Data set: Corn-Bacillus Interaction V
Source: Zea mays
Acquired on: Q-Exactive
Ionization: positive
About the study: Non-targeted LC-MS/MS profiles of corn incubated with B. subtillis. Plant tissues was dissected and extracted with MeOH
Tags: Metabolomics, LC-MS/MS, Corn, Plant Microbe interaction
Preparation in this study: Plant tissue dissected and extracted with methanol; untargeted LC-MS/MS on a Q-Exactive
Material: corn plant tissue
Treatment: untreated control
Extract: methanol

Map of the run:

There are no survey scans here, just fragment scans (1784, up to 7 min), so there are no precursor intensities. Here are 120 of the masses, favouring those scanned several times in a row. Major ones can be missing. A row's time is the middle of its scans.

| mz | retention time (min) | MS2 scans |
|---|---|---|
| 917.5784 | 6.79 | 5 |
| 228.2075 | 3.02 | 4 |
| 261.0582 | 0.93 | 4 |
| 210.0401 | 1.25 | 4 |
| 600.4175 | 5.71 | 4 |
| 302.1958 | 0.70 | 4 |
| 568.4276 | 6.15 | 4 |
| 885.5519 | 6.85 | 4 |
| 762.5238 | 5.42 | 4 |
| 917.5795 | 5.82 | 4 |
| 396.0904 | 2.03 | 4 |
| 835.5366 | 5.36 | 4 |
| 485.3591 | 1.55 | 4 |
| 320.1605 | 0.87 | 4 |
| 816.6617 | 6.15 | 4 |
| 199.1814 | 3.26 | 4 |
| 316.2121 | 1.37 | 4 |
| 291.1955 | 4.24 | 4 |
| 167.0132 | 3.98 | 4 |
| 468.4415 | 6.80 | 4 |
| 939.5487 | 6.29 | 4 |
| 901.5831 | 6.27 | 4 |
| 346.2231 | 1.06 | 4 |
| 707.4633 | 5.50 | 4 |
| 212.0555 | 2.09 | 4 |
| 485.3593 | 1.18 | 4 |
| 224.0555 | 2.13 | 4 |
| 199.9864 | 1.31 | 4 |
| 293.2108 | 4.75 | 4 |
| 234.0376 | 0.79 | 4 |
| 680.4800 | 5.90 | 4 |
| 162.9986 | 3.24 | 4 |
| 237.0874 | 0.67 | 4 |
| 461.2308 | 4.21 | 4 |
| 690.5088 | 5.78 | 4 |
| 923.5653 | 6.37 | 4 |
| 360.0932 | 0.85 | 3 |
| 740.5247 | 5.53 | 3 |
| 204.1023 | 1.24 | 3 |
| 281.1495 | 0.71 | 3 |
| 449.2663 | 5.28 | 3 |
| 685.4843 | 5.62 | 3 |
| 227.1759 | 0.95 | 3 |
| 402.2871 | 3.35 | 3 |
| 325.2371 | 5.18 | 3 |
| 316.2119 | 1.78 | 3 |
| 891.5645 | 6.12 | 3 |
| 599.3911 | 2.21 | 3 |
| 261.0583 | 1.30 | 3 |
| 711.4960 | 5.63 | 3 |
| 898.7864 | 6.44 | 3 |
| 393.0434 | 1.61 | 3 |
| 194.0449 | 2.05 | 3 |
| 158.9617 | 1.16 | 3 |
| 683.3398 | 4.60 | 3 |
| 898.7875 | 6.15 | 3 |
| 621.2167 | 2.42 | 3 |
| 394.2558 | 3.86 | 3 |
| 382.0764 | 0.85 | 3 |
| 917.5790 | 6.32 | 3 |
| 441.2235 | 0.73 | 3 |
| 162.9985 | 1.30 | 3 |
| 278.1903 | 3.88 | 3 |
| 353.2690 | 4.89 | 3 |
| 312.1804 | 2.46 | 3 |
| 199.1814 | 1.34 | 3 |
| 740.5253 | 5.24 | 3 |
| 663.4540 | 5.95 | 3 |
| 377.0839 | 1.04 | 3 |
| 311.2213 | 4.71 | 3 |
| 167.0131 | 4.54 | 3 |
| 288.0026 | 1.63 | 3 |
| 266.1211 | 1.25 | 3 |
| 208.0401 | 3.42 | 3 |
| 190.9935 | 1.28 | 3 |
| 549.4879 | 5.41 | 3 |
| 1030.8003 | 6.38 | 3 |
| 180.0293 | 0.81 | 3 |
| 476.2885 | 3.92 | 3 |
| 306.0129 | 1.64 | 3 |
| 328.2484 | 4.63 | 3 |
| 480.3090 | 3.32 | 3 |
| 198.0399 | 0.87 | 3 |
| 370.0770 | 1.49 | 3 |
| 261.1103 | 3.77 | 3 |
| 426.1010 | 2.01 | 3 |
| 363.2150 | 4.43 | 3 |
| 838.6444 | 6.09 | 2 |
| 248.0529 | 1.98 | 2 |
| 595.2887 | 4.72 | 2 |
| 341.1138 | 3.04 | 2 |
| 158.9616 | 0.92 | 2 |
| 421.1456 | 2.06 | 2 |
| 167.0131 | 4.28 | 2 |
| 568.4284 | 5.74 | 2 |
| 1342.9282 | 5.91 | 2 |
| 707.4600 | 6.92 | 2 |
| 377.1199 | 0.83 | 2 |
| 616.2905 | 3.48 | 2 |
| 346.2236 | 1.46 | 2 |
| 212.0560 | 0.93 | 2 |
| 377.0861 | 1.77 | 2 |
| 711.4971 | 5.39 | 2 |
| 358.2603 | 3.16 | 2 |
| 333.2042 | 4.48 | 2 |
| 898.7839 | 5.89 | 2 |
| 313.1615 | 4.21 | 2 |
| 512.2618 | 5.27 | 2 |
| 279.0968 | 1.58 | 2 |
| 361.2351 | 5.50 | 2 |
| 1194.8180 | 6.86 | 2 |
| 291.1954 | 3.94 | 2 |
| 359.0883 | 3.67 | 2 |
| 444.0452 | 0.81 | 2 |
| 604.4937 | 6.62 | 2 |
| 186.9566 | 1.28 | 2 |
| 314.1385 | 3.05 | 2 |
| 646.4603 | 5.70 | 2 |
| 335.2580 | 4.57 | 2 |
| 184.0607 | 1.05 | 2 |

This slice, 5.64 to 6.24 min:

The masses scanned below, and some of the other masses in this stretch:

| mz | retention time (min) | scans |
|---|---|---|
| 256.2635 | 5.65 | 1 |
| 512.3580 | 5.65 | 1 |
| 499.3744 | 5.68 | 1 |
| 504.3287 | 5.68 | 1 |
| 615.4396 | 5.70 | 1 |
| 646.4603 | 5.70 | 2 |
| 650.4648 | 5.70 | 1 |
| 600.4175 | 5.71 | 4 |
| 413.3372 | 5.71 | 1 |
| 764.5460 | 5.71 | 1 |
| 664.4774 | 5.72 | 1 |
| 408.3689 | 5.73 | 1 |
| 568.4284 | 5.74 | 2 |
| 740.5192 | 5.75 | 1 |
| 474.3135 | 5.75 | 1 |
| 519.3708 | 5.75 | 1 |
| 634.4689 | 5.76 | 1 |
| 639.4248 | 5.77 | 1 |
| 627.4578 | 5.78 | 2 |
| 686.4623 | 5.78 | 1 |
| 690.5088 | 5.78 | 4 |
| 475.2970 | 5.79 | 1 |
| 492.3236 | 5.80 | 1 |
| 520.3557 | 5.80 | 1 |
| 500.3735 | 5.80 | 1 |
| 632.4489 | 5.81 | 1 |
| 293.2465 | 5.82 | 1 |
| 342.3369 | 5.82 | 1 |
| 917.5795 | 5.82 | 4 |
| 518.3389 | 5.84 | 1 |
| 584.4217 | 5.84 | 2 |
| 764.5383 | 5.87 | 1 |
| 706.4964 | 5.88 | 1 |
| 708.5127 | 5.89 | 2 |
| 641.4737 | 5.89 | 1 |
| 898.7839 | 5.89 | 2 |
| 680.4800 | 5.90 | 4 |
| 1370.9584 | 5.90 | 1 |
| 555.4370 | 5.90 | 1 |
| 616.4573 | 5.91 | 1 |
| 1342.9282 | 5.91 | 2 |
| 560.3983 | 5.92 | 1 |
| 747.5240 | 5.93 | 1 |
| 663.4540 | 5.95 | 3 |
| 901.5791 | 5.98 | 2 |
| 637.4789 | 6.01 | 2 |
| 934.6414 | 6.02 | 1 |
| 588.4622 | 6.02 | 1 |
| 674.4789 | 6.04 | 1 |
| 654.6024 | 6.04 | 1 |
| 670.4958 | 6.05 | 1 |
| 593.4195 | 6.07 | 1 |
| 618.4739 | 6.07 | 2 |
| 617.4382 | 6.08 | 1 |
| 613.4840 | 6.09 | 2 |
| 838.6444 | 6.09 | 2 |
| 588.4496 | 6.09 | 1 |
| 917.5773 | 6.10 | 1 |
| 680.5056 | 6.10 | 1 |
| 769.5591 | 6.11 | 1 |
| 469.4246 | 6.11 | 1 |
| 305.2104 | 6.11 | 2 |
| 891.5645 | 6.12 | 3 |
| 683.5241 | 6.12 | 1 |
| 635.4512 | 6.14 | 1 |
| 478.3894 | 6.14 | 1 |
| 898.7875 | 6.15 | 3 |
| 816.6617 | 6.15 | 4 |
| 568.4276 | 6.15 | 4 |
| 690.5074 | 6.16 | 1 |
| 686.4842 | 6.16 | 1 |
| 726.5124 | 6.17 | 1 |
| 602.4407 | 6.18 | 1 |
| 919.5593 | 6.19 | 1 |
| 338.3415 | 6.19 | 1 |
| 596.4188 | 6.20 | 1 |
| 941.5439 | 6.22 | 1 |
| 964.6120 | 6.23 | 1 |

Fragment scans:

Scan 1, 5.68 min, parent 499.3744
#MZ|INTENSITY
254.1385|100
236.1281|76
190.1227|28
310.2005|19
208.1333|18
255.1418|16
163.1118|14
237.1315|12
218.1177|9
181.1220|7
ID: Best ion formula, uncertain: C27H51N2O6+. Estimated probability 0.61.
Peaks:
- 163.1118: C11H15O+
- 181.1220: C11H17O2+
- 190.1227: C12H16NO+
- 208.1333: C12H18NO2+
- 218.1177: C13H16NO2+
- 236.1281: C13H18NO3+
- 254.1385: C13H20NO4+
- 310.2005: C17H28NO4+

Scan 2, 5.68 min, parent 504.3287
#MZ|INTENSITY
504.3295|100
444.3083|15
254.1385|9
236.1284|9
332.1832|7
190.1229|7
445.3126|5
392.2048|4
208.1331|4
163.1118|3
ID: Best ion formula, uncertain: C27H47NNaO6+. Estimated probability 0.61.
Peaks:
- 163.1118: C11H15O+
- 190.1229: C12H16NO+
- 208.1331: C12H18NO2+
- 236.1284: C13H18NO3+
- 254.1385: C13H20NO4+
- 332.1832: C17H27NNaO4+
- 392.2048: C19H31NNaO6+
- 444.3083: C25H43NNaO4+
- 504.3295: C27H47NNaO6+ precursor

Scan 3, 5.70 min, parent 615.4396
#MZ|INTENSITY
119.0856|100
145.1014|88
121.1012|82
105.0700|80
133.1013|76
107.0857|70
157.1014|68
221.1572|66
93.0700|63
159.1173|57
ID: Best ion formula, uncertain: C41H59O4+. Estimated probability 0.64.
Peaks:
- 93.0700: C7H9+
- 105.0700: C8H9+
- 107.0857: C8H11+
- 119.0856: C9H11+
- 121.1012: C9H13+
- 133.1013: C10H13+
- 145.1014: C11H13+
- 157.1014: C12H13+
- 159.1173: C12H15+

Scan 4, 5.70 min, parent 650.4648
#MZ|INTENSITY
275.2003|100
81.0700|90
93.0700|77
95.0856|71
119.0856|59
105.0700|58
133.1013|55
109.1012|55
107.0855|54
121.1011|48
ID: Best ion formula, uncertain: C37H64NO8+. Estimated probability 0.81.
Peaks:
- 81.0700: C6H9+
- 93.0700: C7H9+
- 95.0856: C7H11+
- 105.0700: C8H9+
- 107.0855: C8H11+
- 109.1012: C8H13+
- 119.0856: C9H11+
- 121.1011: C9H13+
- 133.1013: C10H13+
- 275.2003: C18H27O2+

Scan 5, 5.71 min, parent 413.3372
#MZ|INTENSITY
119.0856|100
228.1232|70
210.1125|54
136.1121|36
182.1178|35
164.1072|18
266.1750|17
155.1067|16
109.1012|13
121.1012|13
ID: Best ion formula, uncertain: C23H45N2O4+. Estimated probability 0.78.
Peaks:
- 109.1012: C8H13+
- 119.0856: C9H11+
- 121.1012: C9H13+
- 136.1121: C9H14N+
- 155.1067: C9H15O2+
- 164.1072: C10H14NO+
- 182.1178: C10H16NO2+
- 210.1125: C11H16NO3+
- 228.1232: C11H18NO4+

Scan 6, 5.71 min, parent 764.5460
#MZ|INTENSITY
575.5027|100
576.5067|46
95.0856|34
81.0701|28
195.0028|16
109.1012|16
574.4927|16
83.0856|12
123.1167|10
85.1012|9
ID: Level 3: PG 34:2 | C40H75O10P | [M+NH4]+.
Peaks:
- 81.0701: C6H9+
- 83.0856: C6H11+
- 85.1012: C6H13+
- 95.0856: C7H11+
- 109.1012: C8H13+
- 123.1167: C9H15+
- 574.4927: C37H66O4+•
- 575.5027: C37H67O4+

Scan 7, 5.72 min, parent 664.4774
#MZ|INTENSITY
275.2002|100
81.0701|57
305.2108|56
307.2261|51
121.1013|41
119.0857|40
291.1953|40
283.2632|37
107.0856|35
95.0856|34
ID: Ranked ion formulas (unconfirmed): C38H66NO8+ 0.54. If right, neutral C38H65NO8, [M+H]+. If C38H66NO8+: assigned ions: 307.2261 C19H31O3+, 305.2108 C19H29O3+, 291.1953 C18H27O3+, 283.2632 C18H35O2+, 275.2002 C18H27O2+, 121.1013 C9H13+, 119.0857 C9H11+, 107.0856 C8H11+, 95.0856 C7H11+, 81.0701 C6H9+. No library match.

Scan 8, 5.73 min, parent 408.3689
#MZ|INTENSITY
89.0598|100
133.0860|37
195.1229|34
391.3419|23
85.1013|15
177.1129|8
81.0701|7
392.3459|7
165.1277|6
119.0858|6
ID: Tentatively 2-[2-[2-(2-tetradecoxyethoxy)ethoxy]ethoxy]ethanol, CCCCCCCCCCCCCCOCCOCCOCCOCCO or a related isomer (C22H46O5, [M+NH4]+). Estimated probability 0.68. Likely class: Organooxygen compounds.
Peaks:
- 81.0701: C6H9+
- 85.1013: C6H13+
- 119.0858: C9H11+
- 165.1277: C11H17O+
- 195.1229: C8H19O5+
- 391.3419: C22H47O5+

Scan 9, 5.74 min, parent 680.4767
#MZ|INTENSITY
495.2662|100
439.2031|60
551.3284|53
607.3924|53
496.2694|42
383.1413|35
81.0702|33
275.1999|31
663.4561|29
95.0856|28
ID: Tentatively Tris(2,4-di-tert-butylphenyl)phosphate, CC(C)(C)c1ccc(OP(=O)(Oc2ccc(C(C)(C)C)cc2C(C)(C)C)Oc2ccc(C(C)(C)C)cc2C(C)(C)C)c(C(C)(C)C)c1 (C42H63O4P, [M+NH4]+). This scan alone may not settle the call. Estimated probability 0.64.
Peaks:
- 81.0702: C6H9+
- 95.0856: C7H11+
- 383.1413: C22H24O4P+
- 439.2031: C26H32O4P+
- 495.2662: C30H40O4P+
- 551.3284: C34H48O4P+
- 607.3924: C38H56O4P+
- 663.4561: C42H64O4P+
Chance of each structure for C42H63O4P [M+NH4]+:
- Tris(2,4-di-tert-butylphenyl)phosphate, CC(C)(C)c1ccc(OP(=O)(Oc2ccc(C(C)(C)C)cc2C(C)(C)C)Oc2ccc(C(C)(C)C)cc2C(C)(C)C)c(C(C)(C)C)c1: 0.64
- something else: 0.36

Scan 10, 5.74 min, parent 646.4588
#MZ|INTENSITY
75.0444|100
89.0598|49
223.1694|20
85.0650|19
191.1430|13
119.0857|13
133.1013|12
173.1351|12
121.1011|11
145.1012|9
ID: Small ions: 145.1012 C11H13+, 133.1013 C10H13+, 121.1011 C9H13+, 119.0857 C9H11+, 89.0598 C4H9O2+, 75.0444 C3H7O2+. Possible markers: 89.0598 (polyethylene glycol unit). Ranked ion formulas (unconfirmed): C38H65NO5P+ 0.16. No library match.

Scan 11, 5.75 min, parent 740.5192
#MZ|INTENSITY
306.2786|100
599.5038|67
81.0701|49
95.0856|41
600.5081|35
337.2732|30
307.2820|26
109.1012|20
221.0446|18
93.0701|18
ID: The ion is C41H75NO8P+. Estimated probability 1.00. Likely class: Glycerophospholipids.
Peaks:
- 81.0701: C6H9+
- 93.0701: C7H9+
- 95.0856: C7H11+
- 109.1012: C8H13+
- 221.0446: C11H9O5+
- 306.2786: C20H36NO+
- 337.2732: C21H37O3+
- 599.5038: C39H67O4+
- 600.5081: C39H68O4+•

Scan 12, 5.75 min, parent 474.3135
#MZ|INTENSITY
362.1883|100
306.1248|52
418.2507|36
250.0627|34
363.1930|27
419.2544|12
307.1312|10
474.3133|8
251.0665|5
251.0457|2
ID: Best ion formula, uncertain: C28H45NO3P+. Estimated probability 0.72.
Peaks:
- 250.0627: C12H13NO3P+
- 306.1248: C16H21NO3P+
- 362.1883: C20H29NO3P+
- 418.2507: C24H37NO3P+
- 474.3133: C28H45NO3P+ precursor
Chance of each structure for C28H44NO3P [M+H]+:
- CC(C)(C)c1ccc(OP(N)(=O)Oc2ccc(C(C)(C)C)cc2C(C)(C)C)c(C(C)(C)C)c1 (in silico): 0.18
- something else: 0.82

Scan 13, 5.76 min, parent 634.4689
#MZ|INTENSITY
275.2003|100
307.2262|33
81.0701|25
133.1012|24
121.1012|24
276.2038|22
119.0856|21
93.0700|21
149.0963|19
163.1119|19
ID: Best ion formula, uncertain: C37H64NO7+. Estimated probability 0.60.
Peaks:
- 81.0701: C6H9+
- 93.0700: C7H9+
- 119.0856: C9H11+
- 121.1012: C9H13+
- 133.1012: C10H13+
- 149.0963: C10H13O+
- 163.1119: C11H15O+
- 275.2003: C18H27O2+
- 307.2262: C19H31O3+

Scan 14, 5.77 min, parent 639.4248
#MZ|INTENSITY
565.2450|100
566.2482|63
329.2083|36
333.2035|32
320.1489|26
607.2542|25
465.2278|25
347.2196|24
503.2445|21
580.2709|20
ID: No formula scored well. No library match.

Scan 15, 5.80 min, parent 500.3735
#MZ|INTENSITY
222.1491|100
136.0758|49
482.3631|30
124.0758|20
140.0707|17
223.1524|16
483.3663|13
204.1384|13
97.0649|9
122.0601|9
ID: The ion is C31H50NO4+. Estimated probability 0.92.
Peaks:
- 97.0649: C6H9O+
- 122.0601: C7H8NO+
- 124.0758: C7H10NO+
- 136.0758: C8H10NO+
- 140.0707: C7H10NO2+
- 204.1384: C13H18NO+
- 222.1491: C13H20NO2+
- 482.3631: C31H48NO3+

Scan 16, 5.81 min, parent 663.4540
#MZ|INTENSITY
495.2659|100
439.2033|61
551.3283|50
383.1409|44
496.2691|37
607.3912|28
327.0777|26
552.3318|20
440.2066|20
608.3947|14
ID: Comes out with scan 9, and together they fit one molecule, C42H63O4P, as [M+NH4]+ there and [M+H]+ here. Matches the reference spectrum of Tris(2,4-di-tert-butylphenyl)phosphate. Formula C42H63O4P, ion [M+H]+, structure CC(C)(C)c1ccc(OP(=O)(Oc2ccc(C(C)(C)C)cc2C(C)(C)C)Oc2ccc(C(C)(C)C)cc2C(C)(C)C)c(C(C)(C)C)c1.
Peaks:
- 327.0777: C18H16O4P+
- 383.1409: C22H24O4P+
- 439.2033: C26H32O4P+
- 495.2659: C30H40O4P+
- 551.3283: C34H48O4P+
- 607.3912: C38H56O4P+

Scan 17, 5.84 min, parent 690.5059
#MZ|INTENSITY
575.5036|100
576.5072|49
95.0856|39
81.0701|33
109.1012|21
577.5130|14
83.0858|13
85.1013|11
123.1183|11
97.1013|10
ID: The ion is C37H73NO8P+. Estimated probability 0.96.
Peaks:
- 81.0701: C6H9+
- 83.0858: C6H11+
- 85.1013: C6H13+
- 95.0856: C7H11+
- 97.1013: C7H13+
- 109.1012: C8H13+

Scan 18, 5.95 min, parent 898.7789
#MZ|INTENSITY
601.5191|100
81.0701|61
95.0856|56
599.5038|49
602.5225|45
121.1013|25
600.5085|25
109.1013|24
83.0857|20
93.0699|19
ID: Ion C57H104NO6+, likely [M+NH4]+ of C57H100O6; structure open. Estimated probability 0.95. Likely class: Glycerolipids.
Peaks:
- 81.0701: C6H9+
- 83.0857: C6H11+
- 93.0699: C7H9+
- 95.0856: C7H11+
- 109.1013: C8H13+
- 121.1013: C9H13+
- 599.5038: C39H67O4+
- 600.5085: C39H68O4+•
- 601.5191: C39H69O4+

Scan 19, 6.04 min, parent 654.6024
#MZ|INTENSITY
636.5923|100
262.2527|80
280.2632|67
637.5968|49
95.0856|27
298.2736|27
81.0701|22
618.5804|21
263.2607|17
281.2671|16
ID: The ion is C40H80NO5+. Estimated probability 0.99.
Peaks:
- 81.0701: C6H9+
- 95.0856: C7H11+
- 262.2527: C18H32N+
- 280.2632: C18H34NO+
- 298.2736: C18H36NO2+
- 618.5804: C40H76NO3+
- 636.5923: C40H78NO4+

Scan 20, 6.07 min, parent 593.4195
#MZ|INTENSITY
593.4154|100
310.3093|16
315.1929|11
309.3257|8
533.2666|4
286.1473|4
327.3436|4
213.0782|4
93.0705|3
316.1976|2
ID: Small ions: 93.0705 C7H9+. No formula scored well. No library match.

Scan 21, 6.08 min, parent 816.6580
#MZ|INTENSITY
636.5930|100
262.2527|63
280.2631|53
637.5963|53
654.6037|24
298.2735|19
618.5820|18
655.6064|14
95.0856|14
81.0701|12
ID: Tentatively the lipid HexCer 40:1;O4 (C46H89NO10, [M+H]+). Estimated probability 0.66.
Peaks:
- 81.0701: C6H9+
- 95.0856: C7H11+
- 262.2527: C18H32N+
- 280.2631: C18H34NO+
- 298.2735: C18H36NO2+
- 618.5820: C40H76NO3+
- 636.5930: C40H78NO4+
- 654.6037: C40H80NO5+
- 655.6064: C44H79O3+

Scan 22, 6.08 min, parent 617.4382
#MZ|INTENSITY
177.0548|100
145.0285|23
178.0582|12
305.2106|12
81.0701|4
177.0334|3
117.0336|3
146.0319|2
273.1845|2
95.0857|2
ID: Best ion formula, uncertain: C37H61O7+. Estimated probability 0.60.
Peaks:
- 145.0285: C9H5O2+
- 177.0548: C10H9O3+
- 305.2106: C19H29O3+
Chance of each structure:
- COc1cc(C=CC(=O)OCC2COC(=O)CCCCCCCCCCCCCCCCCCCCCCCO2)ccc1O as [M+H]+: 0.20
- COc1cc(C=CC(=O)OCCCCCCCCCCCCCCCCCCCCCCCC(=O)OCC(O)CO)ccc1O as [M+H-H2O]+: 0.06
- something else: 0.74

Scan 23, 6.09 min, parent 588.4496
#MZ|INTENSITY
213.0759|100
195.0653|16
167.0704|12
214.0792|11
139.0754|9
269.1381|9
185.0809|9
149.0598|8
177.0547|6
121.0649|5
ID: Ion C32H62NO8+, likely [M+NH4]+ of C32H58O8; structure open. Estimated probability 0.88. Likely class: Carboxylic acids and derivatives.
Peaks:
- 121.0649: C8H9O+
- 139.0754: C8H11O2+
- 149.0598: C9H9O2+
- 167.0704: C9H11O3+
- 177.0547: C10H9O3+
- 185.0809: C9H13O4+
- 195.0653: C10H11O4+
- 213.0759: C10H13O5+
- 269.1381: C14H21O5+
Chance of each structure for C32H58O8 [M+NH4]+:
- tris(2-ethylhexyl) 2-acetyloxypropane-1,2,3-tricarboxylate, CCCCC(CC)COC(=O)CC(CC(=O)OCC(CC)CCCC)(OC(C)=O)C(=O)OCC(CC)CCCC: 0.27
- something else: 0.73

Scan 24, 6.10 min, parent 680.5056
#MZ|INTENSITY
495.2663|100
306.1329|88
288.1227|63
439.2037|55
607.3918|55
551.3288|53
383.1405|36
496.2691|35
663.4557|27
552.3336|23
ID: Best ion formula, uncertain: C39H70NO8+. This scan alone may not settle the call. Much of the strong signal is not assigned to this ion.

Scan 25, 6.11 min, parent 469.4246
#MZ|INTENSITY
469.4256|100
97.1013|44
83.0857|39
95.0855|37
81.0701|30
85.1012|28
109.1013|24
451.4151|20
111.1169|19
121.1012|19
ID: Tentatively the lipid MG 26:1 (C29H56O4, [M+H]+). Estimated probability 0.52.
Peaks:
- 81.0701: C6H9+
- 83.0857: C6H11+
- 85.1012: C6H13+
- 95.0855: C7H11+
- 97.1013: C7H13+
- 109.1013: C8H13+
- 111.1169: C8H15+
- 121.1012: C9H13+
- 451.4151: C29H55O3+
- 469.4256: C29H57O4+ precursor

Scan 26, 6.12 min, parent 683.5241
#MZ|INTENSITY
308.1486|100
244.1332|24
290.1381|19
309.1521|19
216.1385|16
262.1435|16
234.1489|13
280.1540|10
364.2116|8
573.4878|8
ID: Best ion formula, uncertain: C38H71N2O8+. Estimated probability 0.58.
Peaks:
- 216.1385: C14H18NO+
- 234.1489: C14H20NO2+
- 244.1332: C15H18NO2+
- 262.1435: C15H20NO3+
- 280.1540: C15H22NO4+
- 290.1381: C16H20NO4+
- 308.1486: C16H22NO5+
- 364.2116: C20H30NO5+
- 573.4878: C37H65O4+

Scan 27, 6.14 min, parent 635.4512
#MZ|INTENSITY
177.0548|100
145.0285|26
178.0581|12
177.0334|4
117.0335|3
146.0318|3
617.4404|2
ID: Tentatively COc1cc(C=CC(=O)OCCCCCCCCCCCCCCCCCCCCCCCC(=O)OCC(O)CO)ccc1O or a related isomer (C37H62O8, [M+H]+). Estimated probability 0.52.
Peaks:
- 145.0285: C9H5O2+
- 177.0548: C10H9O3+
Chance of each structure for C37H62O8 [M+H]+:
- COc1cc(C=CC(=O)OCCCCCCCCCCCCCCCCCCCCCCCC(=O)OCC(O)CO)ccc1O: 0.24
- COc1cc(C=CC(=O)OCC(O)COC(=O)CCCCCCCCCCCCCCCCCCCCCCCO)ccc1O (in silico): 0.03
- something else: 0.73

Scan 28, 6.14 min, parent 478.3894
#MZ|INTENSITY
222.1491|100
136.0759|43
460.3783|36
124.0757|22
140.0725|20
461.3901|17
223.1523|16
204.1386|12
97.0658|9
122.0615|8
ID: The ion is C29H52NO4+. Estimated probability 0.98.
Peaks:
- 97.0658: C6H9O+
- 124.0757: C7H10NO+
- 136.0759: C8H10NO+
- 204.1386: C13H18NO+
- 222.1491: C13H20NO2+
- 460.3783: C29H50NO3+

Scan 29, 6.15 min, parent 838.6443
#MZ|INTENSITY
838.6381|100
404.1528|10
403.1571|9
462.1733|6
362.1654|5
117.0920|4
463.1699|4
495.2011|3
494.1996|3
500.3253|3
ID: Appears at about the same time as scan 21, and the two masses fit one molecule, C46H89NO10, as [M+H]+ there and [M+Na]+ here. The ion is then C46H89NNaO10+.

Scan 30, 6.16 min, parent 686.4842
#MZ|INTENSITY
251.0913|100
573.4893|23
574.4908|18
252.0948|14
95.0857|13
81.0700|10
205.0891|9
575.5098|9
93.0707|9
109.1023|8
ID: Tentatively CCC=CCC=CCC=CCCCCCCCC(=O)OC(COC(=O)CCCCCCCCCCCCCCC)COP(=O)(O)OC or a related isomer (C38H69O8P, [M+H]+). The selected precursor is its M+1 isotope peak. Estimated probability 0.53.

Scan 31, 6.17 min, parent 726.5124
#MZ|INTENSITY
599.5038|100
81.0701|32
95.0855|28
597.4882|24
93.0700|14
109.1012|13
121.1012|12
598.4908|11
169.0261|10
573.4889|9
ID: Best ion formula, uncertain: C40H73NO8P+. Estimated probability 0.68.
Peaks:
- 81.0701: C6H9+
- 93.0700: C7H9+
- 95.0855: C7H11+
- 109.1012: C8H13+
- 121.1012: C9H13+
- 169.0261: C4H10O5P+
- 573.4889: C37H65O4+
- 599.5038: C39H67O4+

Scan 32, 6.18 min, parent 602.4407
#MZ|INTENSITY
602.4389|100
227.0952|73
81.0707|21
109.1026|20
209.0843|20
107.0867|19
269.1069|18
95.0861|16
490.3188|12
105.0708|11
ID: Best ion formula, uncertain: C36H60NO6+. Another ion of the same compound would help confirm this. Estimated probability 0.65.
Peaks:
- 81.0707: C6H9+
- 95.0861: C7H11+
- 105.0708: C8H9+
- 209.0843: C14H11NO+•
- 227.0952: C14H13NO2+•
- 490.3188: C28H44NO6+
- 602.4389: C36H60NO6+ precursor

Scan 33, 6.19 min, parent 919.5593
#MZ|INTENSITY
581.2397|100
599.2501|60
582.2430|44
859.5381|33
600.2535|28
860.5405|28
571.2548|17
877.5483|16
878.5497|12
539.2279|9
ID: Best ion formula, uncertain: C55H75N4O8+. This scan alone may not settle the call. Estimated probability 0.69.
Peaks:
- 539.2279: C31H31N4O5+
- 571.2548: C32H35N4O6+
- 581.2397: C33H33N4O6+
- 599.2501: C33H35N4O7+
- 859.5381: C53H71N4O6+
- 860.5405: C53H72N4O6+•
- 877.5483: C53H73N4O7+
- 878.5497: C54H74N2O8+•

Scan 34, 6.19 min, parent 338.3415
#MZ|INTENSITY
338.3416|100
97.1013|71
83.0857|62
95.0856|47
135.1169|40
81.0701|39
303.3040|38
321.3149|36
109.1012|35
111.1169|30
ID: Ion C22H44NO+, likely [M+H]+ of C22H43NO; structure open. Estimated probability 0.98.
Peaks:
- 81.0701: C6H9+
- 83.0857: C6H11+
- 95.0856: C7H11+
- 97.1013: C7H13+
- 109.1012: C8H13+
- 111.1169: C8H15+
- 135.1169: C10H15+
- 303.3040: C22H39+
- 321.3149: C22H41O+
- 338.3416: C22H44NO+ precursor

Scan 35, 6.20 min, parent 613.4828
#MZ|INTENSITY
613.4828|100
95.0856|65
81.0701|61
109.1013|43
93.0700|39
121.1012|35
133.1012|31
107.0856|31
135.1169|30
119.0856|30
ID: Ion C39H65O5+, likely [M+H]+ of C39H64O5; structure open. Estimated probability 0.94.
Peaks:
- 81.0701: C6H9+
- 93.0700: C7H9+
- 95.0856: C7H11+
- 107.0856: C8H11+
- 109.1013: C8H13+
- 119.0856: C9H11+
- 121.1012: C9H13+
- 133.1012: C10H13+
- 135.1169: C10H15+
- 613.4828: C39H65O5+ precursor

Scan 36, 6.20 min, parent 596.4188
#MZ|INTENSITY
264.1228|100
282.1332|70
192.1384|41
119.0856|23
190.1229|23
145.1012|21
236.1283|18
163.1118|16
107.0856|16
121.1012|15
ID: Small ions: 145.1012 C11H13+, 121.1012 C9H13+, 119.0856 C9H11+, 107.0856 C8H11+. Ranked ion formulas (unconfirmed): C33H58NO8+ 0.21. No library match.

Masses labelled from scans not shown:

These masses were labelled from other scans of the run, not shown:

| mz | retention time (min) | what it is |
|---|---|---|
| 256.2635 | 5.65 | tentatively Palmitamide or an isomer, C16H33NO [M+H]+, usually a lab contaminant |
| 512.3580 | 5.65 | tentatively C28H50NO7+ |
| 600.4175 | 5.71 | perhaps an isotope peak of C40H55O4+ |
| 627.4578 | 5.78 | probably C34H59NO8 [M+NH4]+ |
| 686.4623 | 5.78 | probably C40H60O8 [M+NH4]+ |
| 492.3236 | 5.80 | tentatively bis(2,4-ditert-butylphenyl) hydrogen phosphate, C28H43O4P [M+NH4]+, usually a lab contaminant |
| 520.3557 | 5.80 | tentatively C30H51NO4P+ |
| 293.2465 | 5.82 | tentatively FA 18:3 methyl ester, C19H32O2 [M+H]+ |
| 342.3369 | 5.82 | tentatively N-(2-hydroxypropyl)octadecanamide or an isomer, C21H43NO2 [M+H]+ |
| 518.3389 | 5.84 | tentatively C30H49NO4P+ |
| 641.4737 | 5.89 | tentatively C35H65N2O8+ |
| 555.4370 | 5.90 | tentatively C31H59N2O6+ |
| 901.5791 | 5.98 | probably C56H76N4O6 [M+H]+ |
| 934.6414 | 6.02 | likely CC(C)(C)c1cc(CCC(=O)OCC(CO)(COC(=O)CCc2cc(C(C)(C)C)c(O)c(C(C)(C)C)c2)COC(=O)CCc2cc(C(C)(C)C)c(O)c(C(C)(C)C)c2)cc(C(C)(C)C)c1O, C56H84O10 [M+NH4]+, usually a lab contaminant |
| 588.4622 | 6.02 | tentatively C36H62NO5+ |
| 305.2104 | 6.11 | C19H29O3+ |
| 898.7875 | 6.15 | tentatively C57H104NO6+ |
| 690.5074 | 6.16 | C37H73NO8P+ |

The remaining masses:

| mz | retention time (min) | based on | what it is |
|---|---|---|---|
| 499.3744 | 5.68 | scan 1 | tentatively C27H51N2O6+ |
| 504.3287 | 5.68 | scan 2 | tentatively C27H47NNaO6+ |
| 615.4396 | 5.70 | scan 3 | tentatively C41H59O4+ |
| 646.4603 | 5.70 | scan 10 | no label |
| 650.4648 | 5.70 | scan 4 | tentatively C37H64NO8+ |
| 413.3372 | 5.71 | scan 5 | tentatively C23H45N2O4+ |
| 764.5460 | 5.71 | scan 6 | PG 34:2 or its isomer BMP, C40H75O10P [M+NH4]+ |
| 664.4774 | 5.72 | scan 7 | no label |
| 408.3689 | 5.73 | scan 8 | tentatively 2-[2-[2-(2-tetradecoxyethoxy)ethoxy]ethoxy]ethanol or an isomer, C22H46O5 [M+NH4]+, usually a lab contaminant |
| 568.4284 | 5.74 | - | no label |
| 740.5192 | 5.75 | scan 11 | C41H75NO8P+ |
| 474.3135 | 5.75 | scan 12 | tentatively C28H45NO3P+ |
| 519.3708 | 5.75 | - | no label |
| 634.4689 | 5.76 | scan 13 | tentatively C37H64NO7+ |
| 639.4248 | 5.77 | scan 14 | no label |
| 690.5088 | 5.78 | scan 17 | C37H73NO8P+ |
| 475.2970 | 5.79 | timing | probably [M+H]+ of the molecule that gives 492.3236 (C28H43O4P), usually a lab contaminant |
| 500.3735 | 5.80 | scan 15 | C31H50NO4+ |
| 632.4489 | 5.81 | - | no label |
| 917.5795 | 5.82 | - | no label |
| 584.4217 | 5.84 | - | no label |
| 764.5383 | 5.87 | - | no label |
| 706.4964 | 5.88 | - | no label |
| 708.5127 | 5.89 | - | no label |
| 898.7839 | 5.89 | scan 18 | probably C57H100O6 [M+NH4]+ |
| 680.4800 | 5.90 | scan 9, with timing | probably [M+NH4]+ of the molecule that gives 663.4540 (putatively Tris(2,4-di-tert-butylphenyl)phosphate), usually a lab contaminant |
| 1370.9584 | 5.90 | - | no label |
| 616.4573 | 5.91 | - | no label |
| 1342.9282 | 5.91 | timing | probably [2M+NH4]+ of the molecule that gives 663.4540 (putatively Tris(2,4-di-tert-butylphenyl)phosphate), usually a lab contaminant |
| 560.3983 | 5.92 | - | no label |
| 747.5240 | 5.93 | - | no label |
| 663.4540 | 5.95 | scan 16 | putatively Tris(2,4-di-tert-butylphenyl)phosphate, C42H63O4P [M+H]+, usually a lab contaminant |
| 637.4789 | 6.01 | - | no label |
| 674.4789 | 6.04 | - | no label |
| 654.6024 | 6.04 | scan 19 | C40H80NO5+ |
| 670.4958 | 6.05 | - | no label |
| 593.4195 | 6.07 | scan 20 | no label |
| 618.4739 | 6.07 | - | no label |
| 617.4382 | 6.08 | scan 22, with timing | probably [M+H-H2O]+ of the molecule that gives 635.4512 (C37H62O8) |
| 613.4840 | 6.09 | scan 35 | probably C39H64O5 [M+H]+ |
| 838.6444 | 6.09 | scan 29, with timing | probably [M+Na]+ of the molecule that gives 816.6617 (tentatively HexCer 40:1;O4) |
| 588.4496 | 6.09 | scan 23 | probably C32H58O8 [M+NH4]+ |
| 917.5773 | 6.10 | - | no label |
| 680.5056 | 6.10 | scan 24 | tentatively C39H70NO8+ (the spectrum may be mixed) |
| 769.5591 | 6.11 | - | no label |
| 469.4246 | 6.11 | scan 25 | tentatively MG 26:1, C29H56O4 [M+H]+ |
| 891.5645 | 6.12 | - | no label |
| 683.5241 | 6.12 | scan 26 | tentatively C38H71N2O8+ |
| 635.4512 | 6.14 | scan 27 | tentatively COc1cc(C=CC(=O)OCCCCCCCCCCCCCCCCCCCCCCCC(=O)OCC(O)CO)ccc1O or an isomer, C37H62O8 [M+H]+ |
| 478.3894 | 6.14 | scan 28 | C29H52NO4+ |
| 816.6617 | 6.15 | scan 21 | tentatively HexCer 40:1;O4, C46H89NO10 [M+H]+ |
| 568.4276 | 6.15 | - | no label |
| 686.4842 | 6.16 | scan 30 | perhaps an isotope peak of C38H70O8P+ |
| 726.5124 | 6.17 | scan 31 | tentatively C40H73NO8P+ |
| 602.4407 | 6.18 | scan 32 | tentatively C36H60NO6+ |
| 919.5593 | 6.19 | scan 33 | tentatively C55H75N4O8+ |
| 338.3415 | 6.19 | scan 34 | probably C22H43NO [M+H]+ |
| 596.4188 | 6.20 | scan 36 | no label |
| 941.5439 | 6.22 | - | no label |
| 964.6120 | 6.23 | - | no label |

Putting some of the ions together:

- At 5.80 min, 2 masses probably come from one molecule, tentatively bis(2,4-ditert-butylphenyl) hydrogen phosphate (C28H43O4P), usually a lab contaminant: 492.3236 [M+NH4]+ and 475.2970 [M+H]+.
- At 5.95 min, 3 masses probably come from one molecule, putatively Tris(2,4-di-tert-butylphenyl)phosphate (C42H63O4P), usually a lab contaminant: 663.4540 [M+H]+, 680.4800 [M+NH4]+ and 1342.9282 [2M+NH4]+.
- At 6.14 min, 2 masses probably come from one molecule, tentatively COc1cc(C=CC(=O)OCCCCCCCCCCCCCCCCCCCCCCCC(=O)OCC(O)CO)ccc1O or an isomer (C37H62O8): 635.4512 [M+H]+ and 617.4382 [M+H-H2O]+.
- At 6.15 min, 2 masses probably come from one molecule, tentatively HexCer 40:1;O4 (C46H89NO10): 816.6617 [M+H]+ and 838.6444 [M+Na]+.